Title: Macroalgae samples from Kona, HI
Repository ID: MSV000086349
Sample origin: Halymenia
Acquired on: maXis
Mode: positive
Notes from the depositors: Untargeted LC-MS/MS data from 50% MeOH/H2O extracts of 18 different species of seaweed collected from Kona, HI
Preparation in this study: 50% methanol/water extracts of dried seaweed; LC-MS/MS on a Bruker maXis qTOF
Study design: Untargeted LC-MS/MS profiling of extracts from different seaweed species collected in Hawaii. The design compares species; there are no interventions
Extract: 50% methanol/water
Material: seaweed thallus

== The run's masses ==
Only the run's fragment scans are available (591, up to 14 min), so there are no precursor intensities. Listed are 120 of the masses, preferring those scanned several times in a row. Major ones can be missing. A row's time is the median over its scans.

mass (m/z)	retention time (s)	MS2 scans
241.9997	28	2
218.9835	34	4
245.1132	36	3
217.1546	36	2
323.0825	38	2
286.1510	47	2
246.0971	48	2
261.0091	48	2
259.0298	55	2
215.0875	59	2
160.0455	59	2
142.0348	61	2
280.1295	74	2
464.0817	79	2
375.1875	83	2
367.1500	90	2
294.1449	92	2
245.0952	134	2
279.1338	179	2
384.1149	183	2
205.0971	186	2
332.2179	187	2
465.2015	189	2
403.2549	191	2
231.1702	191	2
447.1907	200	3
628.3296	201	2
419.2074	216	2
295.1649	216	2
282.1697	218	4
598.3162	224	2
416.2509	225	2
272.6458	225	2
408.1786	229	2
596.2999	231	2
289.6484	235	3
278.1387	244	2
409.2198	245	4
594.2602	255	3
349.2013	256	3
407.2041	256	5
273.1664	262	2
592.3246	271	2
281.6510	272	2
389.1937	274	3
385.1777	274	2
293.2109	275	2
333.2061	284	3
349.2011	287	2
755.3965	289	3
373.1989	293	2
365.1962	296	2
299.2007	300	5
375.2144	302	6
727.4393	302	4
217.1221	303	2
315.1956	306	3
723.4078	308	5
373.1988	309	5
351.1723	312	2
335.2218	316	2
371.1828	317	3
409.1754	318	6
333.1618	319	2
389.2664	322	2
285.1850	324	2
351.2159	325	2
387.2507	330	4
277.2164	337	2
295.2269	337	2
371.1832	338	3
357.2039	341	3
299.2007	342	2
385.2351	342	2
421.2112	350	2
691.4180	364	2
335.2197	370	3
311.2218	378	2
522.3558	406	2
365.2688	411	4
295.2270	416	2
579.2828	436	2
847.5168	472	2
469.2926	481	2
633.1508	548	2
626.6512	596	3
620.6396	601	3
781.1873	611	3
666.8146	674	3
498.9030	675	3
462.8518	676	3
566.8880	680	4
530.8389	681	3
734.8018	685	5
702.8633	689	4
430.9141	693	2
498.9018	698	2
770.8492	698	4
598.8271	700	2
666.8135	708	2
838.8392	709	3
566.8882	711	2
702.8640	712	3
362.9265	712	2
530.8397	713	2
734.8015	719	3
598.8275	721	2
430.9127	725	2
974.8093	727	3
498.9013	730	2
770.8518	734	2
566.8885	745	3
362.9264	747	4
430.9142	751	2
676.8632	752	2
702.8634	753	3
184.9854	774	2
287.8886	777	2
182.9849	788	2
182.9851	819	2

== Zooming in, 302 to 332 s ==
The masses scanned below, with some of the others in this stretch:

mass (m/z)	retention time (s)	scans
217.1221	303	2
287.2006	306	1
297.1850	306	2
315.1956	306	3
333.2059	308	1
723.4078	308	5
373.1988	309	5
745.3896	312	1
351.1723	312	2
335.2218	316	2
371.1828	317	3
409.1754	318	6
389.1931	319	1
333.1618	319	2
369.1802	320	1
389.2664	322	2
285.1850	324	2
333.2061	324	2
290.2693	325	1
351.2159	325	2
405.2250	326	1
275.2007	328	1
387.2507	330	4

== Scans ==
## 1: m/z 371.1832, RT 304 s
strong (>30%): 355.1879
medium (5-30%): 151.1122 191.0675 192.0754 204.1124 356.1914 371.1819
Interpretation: The ion is C20H28NaO5+. This scan alone may not settle the call.

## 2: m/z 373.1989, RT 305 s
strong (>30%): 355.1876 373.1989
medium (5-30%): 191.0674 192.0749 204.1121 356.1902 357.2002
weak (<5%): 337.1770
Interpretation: Ion C20H30NaO5+, likely [M+Na]+ of C20H30O5; structure open.
Assigned peaks:
  191.0674 C9H12NaO3+
  355.1876 C20H28NaO4+ (H2O lost)
  373.1989 C20H30NaO5+ (precursor)

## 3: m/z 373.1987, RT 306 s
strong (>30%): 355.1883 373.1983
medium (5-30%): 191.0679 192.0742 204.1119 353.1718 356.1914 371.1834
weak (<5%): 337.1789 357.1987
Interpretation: Ion C20H30NaO5+, likely [M+Na]+ of C20H30O5; structure open.
Assigned peaks:
  191.0679 C9H12NaO3+
  355.1883 C20H28NaO4+ (H2O lost)
  373.1983 C20H30NaO5+ (precursor)

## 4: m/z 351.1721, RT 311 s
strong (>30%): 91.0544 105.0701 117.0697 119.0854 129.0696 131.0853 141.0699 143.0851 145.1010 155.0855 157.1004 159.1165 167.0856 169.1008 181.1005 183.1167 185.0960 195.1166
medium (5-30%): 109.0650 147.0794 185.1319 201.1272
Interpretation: Low-mass fragments fit 169.1008 C13H13+, 159.1165 C12H15+, 157.1004 C12H13+, 155.0855 C12H11+, 145.1010 C11H13+, 143.0851 C11H11+, 141.0699 C11H9+, 131.0853 C10H11+, 129.0696 C10H9+, 119.0854 C9H11+, 117.0697 C9H9+, 109.0650 C7H9O+, 105.0701 C8H9+, 91.0544 C7H7+. Possible markers: 91.0544 (benzyl or tropylium). Candidate ion formulas, none certain: C19H28O4P+ 0.24. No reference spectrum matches.

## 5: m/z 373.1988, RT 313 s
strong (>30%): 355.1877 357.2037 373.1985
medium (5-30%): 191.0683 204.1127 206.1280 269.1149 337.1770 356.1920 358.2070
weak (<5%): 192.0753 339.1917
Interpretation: Ion C20H30NaO5+, likely [M+Na]+ of C20H30O5; structure open.
Assigned peaks:
  191.0683 C9H12NaO3+
  269.1149 C15H18NaO3+
  355.1877 C20H28NaO4+ (H2O lost)
  373.1985 C20H30NaO5+ (precursor)

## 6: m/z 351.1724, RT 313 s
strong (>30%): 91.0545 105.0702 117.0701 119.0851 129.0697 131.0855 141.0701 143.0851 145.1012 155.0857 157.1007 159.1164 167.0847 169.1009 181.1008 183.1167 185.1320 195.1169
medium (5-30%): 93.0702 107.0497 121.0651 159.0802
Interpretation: Low-mass fragments fit 169.1009 C13H13+, 159.1164 C12H15+, 157.1007 C12H13+, 155.0857 C12H11+, 145.1012 C11H13+, 143.0851 C11H11+, 141.0701 C11H9+, 131.0855 C10H11+, 129.0697 C10H9+, 121.0651 C8H9O+, 119.0851 C9H11+, 117.0701 C9H9+, 107.0497 C7H7O+, 105.0702 C8H9+, 93.0702 C7H9+, 91.0545 C7H7+. Possible markers: 91.0545 (benzyl or tropylium). Candidate ion formulas, none certain: C19H28O4P+ 0.23. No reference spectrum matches.

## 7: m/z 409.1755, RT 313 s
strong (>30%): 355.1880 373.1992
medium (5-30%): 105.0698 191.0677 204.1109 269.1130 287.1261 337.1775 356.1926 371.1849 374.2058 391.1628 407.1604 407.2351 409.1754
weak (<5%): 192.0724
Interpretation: Ion C20H31ClNaO5+, likely [M+Na]+ of C20H31ClO5; structure open.
Assigned peaks:
  105.0698 C8H9+
  191.0677 C9H12NaO3+
  287.1261 C15H20NaO4+
  373.1992 C20H30NaO5+ (HCl lost)
  391.1628 C20H29ClNaO4+ (H2O lost)
  409.1754 C20H31ClNaO5+ (precursor)

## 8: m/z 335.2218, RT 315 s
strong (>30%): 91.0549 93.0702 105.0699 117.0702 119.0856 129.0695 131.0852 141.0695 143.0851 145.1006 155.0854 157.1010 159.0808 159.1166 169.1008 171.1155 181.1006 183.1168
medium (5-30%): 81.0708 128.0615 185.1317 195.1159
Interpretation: Ion C20H31O4+, likely [M+H]+ of C20H30O4; structure open.
Assigned peaks:
  81.0708 C6H9+
  91.0549 C7H7+
  93.0702 C7H9+
  105.0699 C8H9+
  117.0702 C9H9+
  119.0856 C9H11+
  128.0615 C10H8+•
  129.0695 C10H9+
  131.0852 C10H11+
  141.0695 C11H9+
  143.0851 C11H11+
  145.1006 C11H13+
  155.0854 C12H11+
  157.1010 C12H13+
  159.0808 C11H11O+
  159.1166 C12H15+
  169.1008 C13H13+
  181.1006 C14H13+
  183.1168 C14H15+
  185.1317 C14H17+
Chance of each structure for C20H30O4 [M+H]+:
  Prostaglandin J2, CCCCCC(O)C=CC1C(=O)C=CC1CC=CCCCC(=O)O (0.17)
  not listed (0.83)

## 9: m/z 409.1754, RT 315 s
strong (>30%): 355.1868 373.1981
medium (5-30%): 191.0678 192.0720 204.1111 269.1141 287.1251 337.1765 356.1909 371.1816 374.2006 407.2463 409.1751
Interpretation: Ion C20H31ClNaO5+, likely [M+Na]+ of C20H31ClO5; structure open.
Assigned peaks:
  191.0678 C9H12NaO3+
  269.1141 C11H22ClO5+
  287.1251 C15H20NaO4+
  373.1981 C20H30NaO5+ (HCl lost)
  409.1751 C20H31ClNaO5+ (precursor)

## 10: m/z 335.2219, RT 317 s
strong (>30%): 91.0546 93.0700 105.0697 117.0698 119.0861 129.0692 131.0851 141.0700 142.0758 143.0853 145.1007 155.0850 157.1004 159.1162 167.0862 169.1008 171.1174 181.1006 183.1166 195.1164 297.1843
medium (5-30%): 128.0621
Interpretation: Ion C20H31O4+, likely [M+H]+ of C20H30O4; structure open.
Assigned peaks:
  91.0546 C7H7+
  93.0700 C7H9+
  105.0697 C8H9+
  117.0698 C9H9+
  119.0861 C9H11+
  128.0621 C10H8+•
  129.0692 C10H9+
  131.0851 C10H11+
  141.0700 C11H9+
  143.0853 C11H11+
  145.1007 C11H13+
  155.0850 C12H11+
  157.1004 C12H13+
  159.1162 C12H15+
  167.0862 C13H11+
  169.1008 C13H13+
  171.1174 C13H15+
  181.1006 C14H13+
  183.1166 C14H15+
Chance of each structure for C20H30O4 [M+H]+:
  Prostaglandin J2, CCCCCC(O)C=CC1C(=O)C=CC1CC=CCCCC(=O)O (0.16)
  not listed (0.84)

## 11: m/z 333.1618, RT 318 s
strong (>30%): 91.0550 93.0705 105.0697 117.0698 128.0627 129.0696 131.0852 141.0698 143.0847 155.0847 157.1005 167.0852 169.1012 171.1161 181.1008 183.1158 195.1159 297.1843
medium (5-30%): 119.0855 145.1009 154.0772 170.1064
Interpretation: The ion at 167.0852 would be the monomer if this is a proton-bound dimer. Mass differences fit HCl to 297.1843. Low-mass fragments fit 171.1161 C13H15+, 169.1012 C13H13+, 157.1005 C12H13+, 145.1009 C11H13+, 141.0698 C11H9+, 131.0852 C10H11+, 129.0696 C10H9+, 119.0855 C9H11+, 117.0698 C9H9+, 105.0697 C8H9+, 93.0705 C7H9+, 91.0550 C7H7+. Possible markers: 91.0550 (benzyl or tropylium). No confident formula. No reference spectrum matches.

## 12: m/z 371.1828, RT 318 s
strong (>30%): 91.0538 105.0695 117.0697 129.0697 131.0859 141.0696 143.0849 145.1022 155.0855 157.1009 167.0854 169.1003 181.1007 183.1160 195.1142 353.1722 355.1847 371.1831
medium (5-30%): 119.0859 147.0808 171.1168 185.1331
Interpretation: Best ion formula, uncertain: C20H28NaO5+.
Assigned peaks:
  91.0538 C7H7+
  105.0695 C8H9+
  117.0697 C9H9+
  119.0859 C9H11+
  129.0697 C10H9+
  131.0859 C10H11+
  141.0696 C11H9+
  143.0849 C11H11+
  145.1022 C11H13+
  147.0808 C10H11O+
  155.0855 C12H11+
  157.1009 C12H13+
  167.0854 C13H11+
  169.1003 C13H13+
  171.1168 C13H15+
  181.1007 C14H13+
  183.1160 C14H15+
  185.1331 C14H17+
  353.1722 C20H26NaO4+ (H2O lost)
  371.1831 C20H28NaO5+ (precursor)

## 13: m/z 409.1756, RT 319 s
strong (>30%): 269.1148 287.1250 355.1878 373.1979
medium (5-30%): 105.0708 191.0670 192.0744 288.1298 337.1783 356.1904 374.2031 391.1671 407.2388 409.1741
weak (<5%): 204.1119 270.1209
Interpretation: Ion C20H31ClNaO5+, likely [M+Na]+ of C20H31ClO5; structure open.
Assigned peaks:
  105.0708 C8H9+
  191.0670 C9H12NaO3+
  269.1148 C11H22ClO5+
  287.1250 C15H20NaO4+
  373.1979 C20H30NaO5+ (HCl lost)
  409.1741 C20H31ClNaO5+ (precursor)

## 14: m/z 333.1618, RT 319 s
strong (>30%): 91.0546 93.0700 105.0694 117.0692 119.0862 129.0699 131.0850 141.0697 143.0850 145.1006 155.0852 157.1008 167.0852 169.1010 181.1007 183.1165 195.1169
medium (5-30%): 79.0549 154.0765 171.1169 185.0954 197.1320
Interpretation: The ion at 167.0852 would be the monomer if this is a proton-bound dimer. Low-mass fragments fit 171.1169 C13H15+, 169.1010 C13H13+, 157.1008 C12H13+, 155.0852 C12H11+, 145.1006 C11H13+, 143.0850 C11H11+, 141.0697 C11H9+, 131.0850 C10H11+, 129.0699 C10H9+, 119.0862 C9H11+, 117.0692 C9H9+, 105.0694 C8H9+, 93.0700 C7H9+, 91.0546 C7H7+, 79.0549 C6H7+. Possible markers: 91.0546 (benzyl or tropylium). Candidate ion formulas, none certain: C20H26ClO2+ 0.37. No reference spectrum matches.

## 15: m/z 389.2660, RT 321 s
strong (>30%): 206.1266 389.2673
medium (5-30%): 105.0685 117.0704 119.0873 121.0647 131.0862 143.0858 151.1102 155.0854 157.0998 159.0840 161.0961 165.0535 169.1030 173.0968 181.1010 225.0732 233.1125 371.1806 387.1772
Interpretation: Low-mass fragments fit 155.0854 C12H11+, 143.0858 C11H11+, 131.0862 C10H11+, 117.0704 C9H9+. No confident formula. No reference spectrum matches.

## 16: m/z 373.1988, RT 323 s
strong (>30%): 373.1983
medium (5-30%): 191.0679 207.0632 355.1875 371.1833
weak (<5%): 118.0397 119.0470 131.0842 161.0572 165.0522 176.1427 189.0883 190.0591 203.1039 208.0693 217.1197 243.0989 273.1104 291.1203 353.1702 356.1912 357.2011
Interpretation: Ion C20H30NaO5+, likely [M+Na]+ of C20H30O5; structure open.
Assigned peaks:
  119.0470 C6H8NaO+
  161.0572 C8H10NaO2+
  165.0522 C7H10NaO3+
  189.0883 C10H14NaO2+
  191.0679 C9H12NaO3+
  203.1039 C11H16NaO2+
  207.0632 C9H12NaO4+
  217.1197 C12H18NaO2+
  243.0989 C13H16NaO3+
  273.1104 C14H18NaO4+
  291.1203 C14H20NaO5+ (C6H10 lost)
  355.1875 C20H28NaO4+ (H2O lost)
  373.1983 C20H30NaO5+ (precursor)

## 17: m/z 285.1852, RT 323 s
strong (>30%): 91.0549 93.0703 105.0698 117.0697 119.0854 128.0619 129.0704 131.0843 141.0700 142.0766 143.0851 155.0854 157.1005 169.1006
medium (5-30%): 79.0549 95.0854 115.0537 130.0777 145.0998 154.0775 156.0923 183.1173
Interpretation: The ion is C19H25O2+.
Assigned peaks:
  79.0549 C6H7+
  91.0549 C7H7+
  93.0703 C7H9+
  95.0854 C7H11+
  105.0698 C8H9+
  115.0537 C9H7+
  117.0697 C9H9+
  119.0854 C9H11+
  128.0619 C10H8+•
  129.0704 C10H9+
  130.0777 C10H10+•
  141.0700 C11H9+
  143.0851 C11H11+
  154.0775 C12H10+•
  155.0854 C12H11+
  157.1005 C12H13+
  169.1006 C13H13+
  183.1173 C14H15+

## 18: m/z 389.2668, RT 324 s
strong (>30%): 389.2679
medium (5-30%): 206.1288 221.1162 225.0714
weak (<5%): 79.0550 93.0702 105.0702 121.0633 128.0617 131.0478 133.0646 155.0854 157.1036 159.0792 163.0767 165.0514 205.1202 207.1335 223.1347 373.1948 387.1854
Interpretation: Low-mass fragments fit 155.0854 C12H11+, 105.0702 C8H9+, 93.0702 C7H9+, 79.0550 C6H7+. No confident formula. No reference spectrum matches.

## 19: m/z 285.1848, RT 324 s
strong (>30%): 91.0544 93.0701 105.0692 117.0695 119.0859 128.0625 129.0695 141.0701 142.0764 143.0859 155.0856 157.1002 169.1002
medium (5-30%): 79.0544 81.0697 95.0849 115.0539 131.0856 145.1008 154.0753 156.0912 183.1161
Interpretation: The ion is C19H25O2+.
Assigned peaks:
  79.0544 C6H7+
  81.0697 C6H9+
  91.0544 C7H7+
  93.0701 C7H9+
  95.0849 C7H11+
  105.0692 C8H9+
  115.0539 C9H7+
  117.0695 C9H9+
  119.0859 C9H11+
  128.0625 C10H8+•
  129.0695 C10H9+
  131.0856 C10H11+
  141.0701 C11H9+
  143.0859 C11H11+
  145.1008 C11H13+
  155.0856 C12H11+
  169.1002 C13H13+
  183.1161 C14H15+

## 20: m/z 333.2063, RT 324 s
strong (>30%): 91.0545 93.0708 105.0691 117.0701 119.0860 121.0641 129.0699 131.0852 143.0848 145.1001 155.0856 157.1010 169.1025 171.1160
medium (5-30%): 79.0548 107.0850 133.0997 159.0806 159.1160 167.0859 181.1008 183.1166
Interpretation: The ion is C20H29O4+.
Assigned peaks:
  79.0548 C6H7+
  91.0545 C7H7+
  93.0708 C7H9+
  105.0691 C8H9+
  107.0850 C8H11+
  117.0701 C9H9+
  119.0860 C9H11+
  121.0641 C8H9O+
  129.0699 C10H9+
  131.0852 C10H11+
  143.0848 C11H11+
  155.0856 C12H11+
  157.1010 C12H13+
  159.0806 C11H11O+
  159.1160 C12H15+
  167.0859 C13H11+
  171.1160 C13H15+
  181.1008 C14H13+
  183.1166 C14H15+

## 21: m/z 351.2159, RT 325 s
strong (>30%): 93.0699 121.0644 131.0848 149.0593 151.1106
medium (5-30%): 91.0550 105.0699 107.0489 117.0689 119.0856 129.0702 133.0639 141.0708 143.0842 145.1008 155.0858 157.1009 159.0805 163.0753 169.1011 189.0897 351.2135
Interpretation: The ion is C20H31O5+.
Assigned peaks:
  91.0550 C7H7+
  93.0699 C7H9+
  105.0699 C8H9+
  107.0489 C7H7O+
  117.0689 C9H9+
  119.0856 C9H11+
  121.0644 C8H9O+
  129.0702 C10H9+
  131.0848 C10H11+
  133.0639 C9H9O+
  141.0708 C11H9+
  145.1008 C11H13+
  149.0593 C9H9O2+
  155.0858 C12H11+
  157.1009 C12H13+
  159.0805 C11H11O+
  163.0753 C10H11O2+
  169.1011 C13H13+
  351.2135 C20H31O5+ (precursor)

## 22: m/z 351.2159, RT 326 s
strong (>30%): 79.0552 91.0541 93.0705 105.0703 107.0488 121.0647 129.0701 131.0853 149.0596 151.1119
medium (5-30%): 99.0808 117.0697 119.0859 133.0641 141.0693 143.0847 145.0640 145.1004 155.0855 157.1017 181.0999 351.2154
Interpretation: The ion is C20H31O5+.
Assigned peaks:
  79.0552 C6H7+
  91.0541 C7H7+
  93.0705 C7H9+
  99.0808 C6H11O+
  105.0703 C8H9+
  107.0488 C7H7O+
  117.0697 C9H9+
  119.0859 C9H11+
  121.0647 C8H9O+
  129.0701 C10H9+
  131.0853 C10H11+
  133.0641 C9H9O+
  141.0693 C11H9+
  143.0847 C11H11+
  145.0640 C10H9O+
  145.1004 C11H13+
  149.0596 C9H9O2+
  151.1119 C10H15O+
  155.0855 C12H11+
  157.1017 C12H13+
  351.2154 C20H31O5+ (precursor)

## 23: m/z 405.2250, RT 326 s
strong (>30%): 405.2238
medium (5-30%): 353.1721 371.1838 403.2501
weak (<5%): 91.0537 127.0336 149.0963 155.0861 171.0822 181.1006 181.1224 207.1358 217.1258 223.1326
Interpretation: Best ion formula, uncertain: C21H34NaO6+.
Assigned peaks:
  91.0537 C7H7+
  149.0963 C10H13O+
  155.0861 C12H11+
  181.1006 C14H13+
  181.1224 C11H17O2+
  207.1358 C11H20NaO2+
  223.1326 C13H19O3+
  405.2238 C21H34NaO6+ (precursor)

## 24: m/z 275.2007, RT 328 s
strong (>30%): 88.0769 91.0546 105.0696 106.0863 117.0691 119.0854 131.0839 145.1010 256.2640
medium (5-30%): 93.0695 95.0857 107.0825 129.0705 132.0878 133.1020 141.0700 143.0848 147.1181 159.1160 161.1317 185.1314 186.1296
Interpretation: The ion is C18H27O2+.
Assigned peaks:
  91.0546 C7H7+
  93.0695 C7H9+
  95.0857 C7H11+
  105.0696 C8H9+
  117.0691 C9H9+
  119.0854 C9H11+
  129.0705 C10H9+
  133.1020 C10H13+
  141.0700 C11H9+
  143.0848 C11H11+
  145.1010 C11H13+
  159.1160 C12H15+
  161.1317 C12H17+

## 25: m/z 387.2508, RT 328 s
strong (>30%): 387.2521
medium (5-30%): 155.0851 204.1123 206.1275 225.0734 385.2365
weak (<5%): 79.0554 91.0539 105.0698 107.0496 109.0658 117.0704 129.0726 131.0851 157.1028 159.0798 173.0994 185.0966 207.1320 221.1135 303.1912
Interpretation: Low-mass fragments fit 155.0851 C12H11+, 131.0851 C10H11+, 117.0704 C9H9+, 107.0496 C7H7O+, 105.0698 C8H9+, 91.0539 C7H7+. Possible markers: 91.0539 (benzyl or tropylium). No confident formula. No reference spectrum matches.

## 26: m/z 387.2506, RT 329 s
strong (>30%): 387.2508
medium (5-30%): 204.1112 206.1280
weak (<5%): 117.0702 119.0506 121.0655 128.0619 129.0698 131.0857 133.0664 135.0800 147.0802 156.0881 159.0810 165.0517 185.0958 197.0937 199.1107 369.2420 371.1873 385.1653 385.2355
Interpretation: Best ion formula, uncertain: C22H36NaO4+.
Assigned peaks:
  117.0702 C9H9+
  121.0655 C8H9O+
  128.0619 C10H8+•
  129.0698 C10H9+
  131.0857 C10H11+
  135.0800 C9H11O+
  147.0802 C10H11O+
  159.0810 C11H11O+
  165.0517 C7H10NaO3+
  185.0958 C13H13O+
  197.0937 C12H14NaO+
  369.2420 C22H34NaO3+ (H2O lost)
  387.2508 C22H36NaO4+ (precursor)

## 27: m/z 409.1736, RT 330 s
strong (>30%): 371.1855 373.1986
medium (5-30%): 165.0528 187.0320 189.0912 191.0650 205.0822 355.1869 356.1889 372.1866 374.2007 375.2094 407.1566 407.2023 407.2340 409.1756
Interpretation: Ion C20H31ClNaO5+, likely [M+Na]+ of C20H31ClO5; structure open. This scan alone may not settle the call.
Assigned peaks:
  165.0528 C7H10NaO3+
  187.0320 C12H8Cl+
  189.0912 C12H13O2+
  373.1986 C20H30NaO5+ (HCl lost)
  409.1756 C20H31ClNaO5+ (precursor)

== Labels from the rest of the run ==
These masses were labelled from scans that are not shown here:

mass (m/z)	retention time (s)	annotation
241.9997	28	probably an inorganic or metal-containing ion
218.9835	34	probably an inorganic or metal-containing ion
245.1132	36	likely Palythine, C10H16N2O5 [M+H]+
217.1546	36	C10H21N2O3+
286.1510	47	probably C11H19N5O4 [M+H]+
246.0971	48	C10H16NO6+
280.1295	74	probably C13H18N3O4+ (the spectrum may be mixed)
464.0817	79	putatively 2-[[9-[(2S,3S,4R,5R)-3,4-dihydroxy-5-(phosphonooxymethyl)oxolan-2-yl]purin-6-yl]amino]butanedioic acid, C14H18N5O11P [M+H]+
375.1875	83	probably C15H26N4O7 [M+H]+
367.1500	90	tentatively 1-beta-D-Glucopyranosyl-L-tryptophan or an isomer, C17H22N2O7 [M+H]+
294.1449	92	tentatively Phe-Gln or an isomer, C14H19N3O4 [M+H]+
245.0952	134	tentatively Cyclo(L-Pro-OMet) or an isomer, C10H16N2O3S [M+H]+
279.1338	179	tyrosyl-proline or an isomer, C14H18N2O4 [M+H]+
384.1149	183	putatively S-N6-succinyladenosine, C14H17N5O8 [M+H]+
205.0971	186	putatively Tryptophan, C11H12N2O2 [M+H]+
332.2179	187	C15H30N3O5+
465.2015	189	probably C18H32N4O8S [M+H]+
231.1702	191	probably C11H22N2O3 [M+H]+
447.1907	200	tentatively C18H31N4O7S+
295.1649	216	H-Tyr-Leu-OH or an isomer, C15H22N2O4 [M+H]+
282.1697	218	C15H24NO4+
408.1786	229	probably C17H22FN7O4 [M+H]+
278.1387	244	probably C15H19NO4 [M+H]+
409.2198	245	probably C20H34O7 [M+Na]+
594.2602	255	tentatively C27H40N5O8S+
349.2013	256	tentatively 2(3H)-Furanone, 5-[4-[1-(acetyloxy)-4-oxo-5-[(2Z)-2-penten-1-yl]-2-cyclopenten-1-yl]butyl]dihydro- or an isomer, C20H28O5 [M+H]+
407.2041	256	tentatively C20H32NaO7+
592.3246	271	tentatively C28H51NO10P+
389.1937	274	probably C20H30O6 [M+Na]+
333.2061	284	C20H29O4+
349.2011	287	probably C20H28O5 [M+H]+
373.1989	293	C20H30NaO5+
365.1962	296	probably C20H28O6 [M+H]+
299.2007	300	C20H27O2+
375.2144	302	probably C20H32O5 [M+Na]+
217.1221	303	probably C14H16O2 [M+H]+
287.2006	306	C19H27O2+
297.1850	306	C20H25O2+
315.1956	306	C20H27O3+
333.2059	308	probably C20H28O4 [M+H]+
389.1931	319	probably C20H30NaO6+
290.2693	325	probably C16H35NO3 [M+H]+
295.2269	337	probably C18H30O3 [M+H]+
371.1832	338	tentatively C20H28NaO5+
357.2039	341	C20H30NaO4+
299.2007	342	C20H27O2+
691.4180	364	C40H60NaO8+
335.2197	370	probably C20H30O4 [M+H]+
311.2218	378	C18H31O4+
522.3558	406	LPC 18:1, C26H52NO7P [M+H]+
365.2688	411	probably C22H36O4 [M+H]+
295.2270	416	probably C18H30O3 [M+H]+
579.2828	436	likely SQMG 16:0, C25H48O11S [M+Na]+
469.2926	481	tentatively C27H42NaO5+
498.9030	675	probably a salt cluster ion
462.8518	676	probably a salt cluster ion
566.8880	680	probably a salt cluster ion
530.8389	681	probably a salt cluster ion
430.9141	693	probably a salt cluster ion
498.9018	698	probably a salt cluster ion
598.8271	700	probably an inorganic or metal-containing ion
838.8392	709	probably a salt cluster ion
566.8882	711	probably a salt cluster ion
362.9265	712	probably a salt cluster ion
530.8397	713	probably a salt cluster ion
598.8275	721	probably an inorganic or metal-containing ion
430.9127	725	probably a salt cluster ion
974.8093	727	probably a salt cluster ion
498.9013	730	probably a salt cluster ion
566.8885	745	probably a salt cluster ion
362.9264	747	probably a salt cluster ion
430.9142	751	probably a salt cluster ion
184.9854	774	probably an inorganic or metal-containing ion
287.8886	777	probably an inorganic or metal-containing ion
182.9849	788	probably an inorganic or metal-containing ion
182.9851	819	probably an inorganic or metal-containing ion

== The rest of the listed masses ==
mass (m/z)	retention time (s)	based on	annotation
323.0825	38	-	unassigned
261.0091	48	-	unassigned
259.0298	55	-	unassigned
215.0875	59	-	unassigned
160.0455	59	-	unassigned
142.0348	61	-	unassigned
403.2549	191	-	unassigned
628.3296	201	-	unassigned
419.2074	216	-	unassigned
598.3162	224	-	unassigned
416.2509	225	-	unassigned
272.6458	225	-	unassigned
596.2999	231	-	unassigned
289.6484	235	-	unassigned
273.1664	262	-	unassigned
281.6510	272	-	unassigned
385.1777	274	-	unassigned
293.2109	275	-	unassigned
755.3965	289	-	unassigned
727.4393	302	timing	probably [2M+Na]+ of the molecule that gives 375.2144 (C20H32O5)
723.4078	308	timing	probably [2M+Na]+ of the molecule that gives 373.1988 (C20H30O5)
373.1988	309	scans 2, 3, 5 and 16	probably C20H30O5 [M+Na]+
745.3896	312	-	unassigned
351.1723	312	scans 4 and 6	unassigned
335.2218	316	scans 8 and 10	probably C20H30O4 [M+H]+
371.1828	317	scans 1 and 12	probably C20H28NaO5+
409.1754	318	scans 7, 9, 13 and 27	probably C20H31ClO5 [M+Na]+
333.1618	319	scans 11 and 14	unassigned
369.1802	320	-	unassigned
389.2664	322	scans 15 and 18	unassigned
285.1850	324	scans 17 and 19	C19H25O2+
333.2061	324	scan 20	C20H29O4+
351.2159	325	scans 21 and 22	C20H31O5+
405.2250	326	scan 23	tentatively C21H34NaO6+
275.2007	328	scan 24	C18H27O2+
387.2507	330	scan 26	tentatively C22H36NaO4+
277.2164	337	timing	probably [M+H-H2O]+ of the molecule that gives 295.2269 (C18H30O3)
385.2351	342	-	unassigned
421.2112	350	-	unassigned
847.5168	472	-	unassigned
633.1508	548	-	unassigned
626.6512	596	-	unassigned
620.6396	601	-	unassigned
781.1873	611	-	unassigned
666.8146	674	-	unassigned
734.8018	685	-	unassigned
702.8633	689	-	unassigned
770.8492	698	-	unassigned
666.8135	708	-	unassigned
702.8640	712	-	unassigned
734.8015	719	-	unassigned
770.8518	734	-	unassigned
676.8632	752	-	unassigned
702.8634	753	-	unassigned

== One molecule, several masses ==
- At 302 s, 2 masses probably come from one molecule, C20H32O5: 375.2144 [M+Na]+ and 727.4393 [2M+Na]+.
- At 309 s, 2 masses probably come from one molecule, C20H30O5: 373.1988 [M+Na]+ and 723.4078 [2M+Na]+.
- At 337 s, 2 masses probably come from one molecule, C18H30O3: 295.2269 [M+H]+ and 277.2164 [M+H-H2O]+.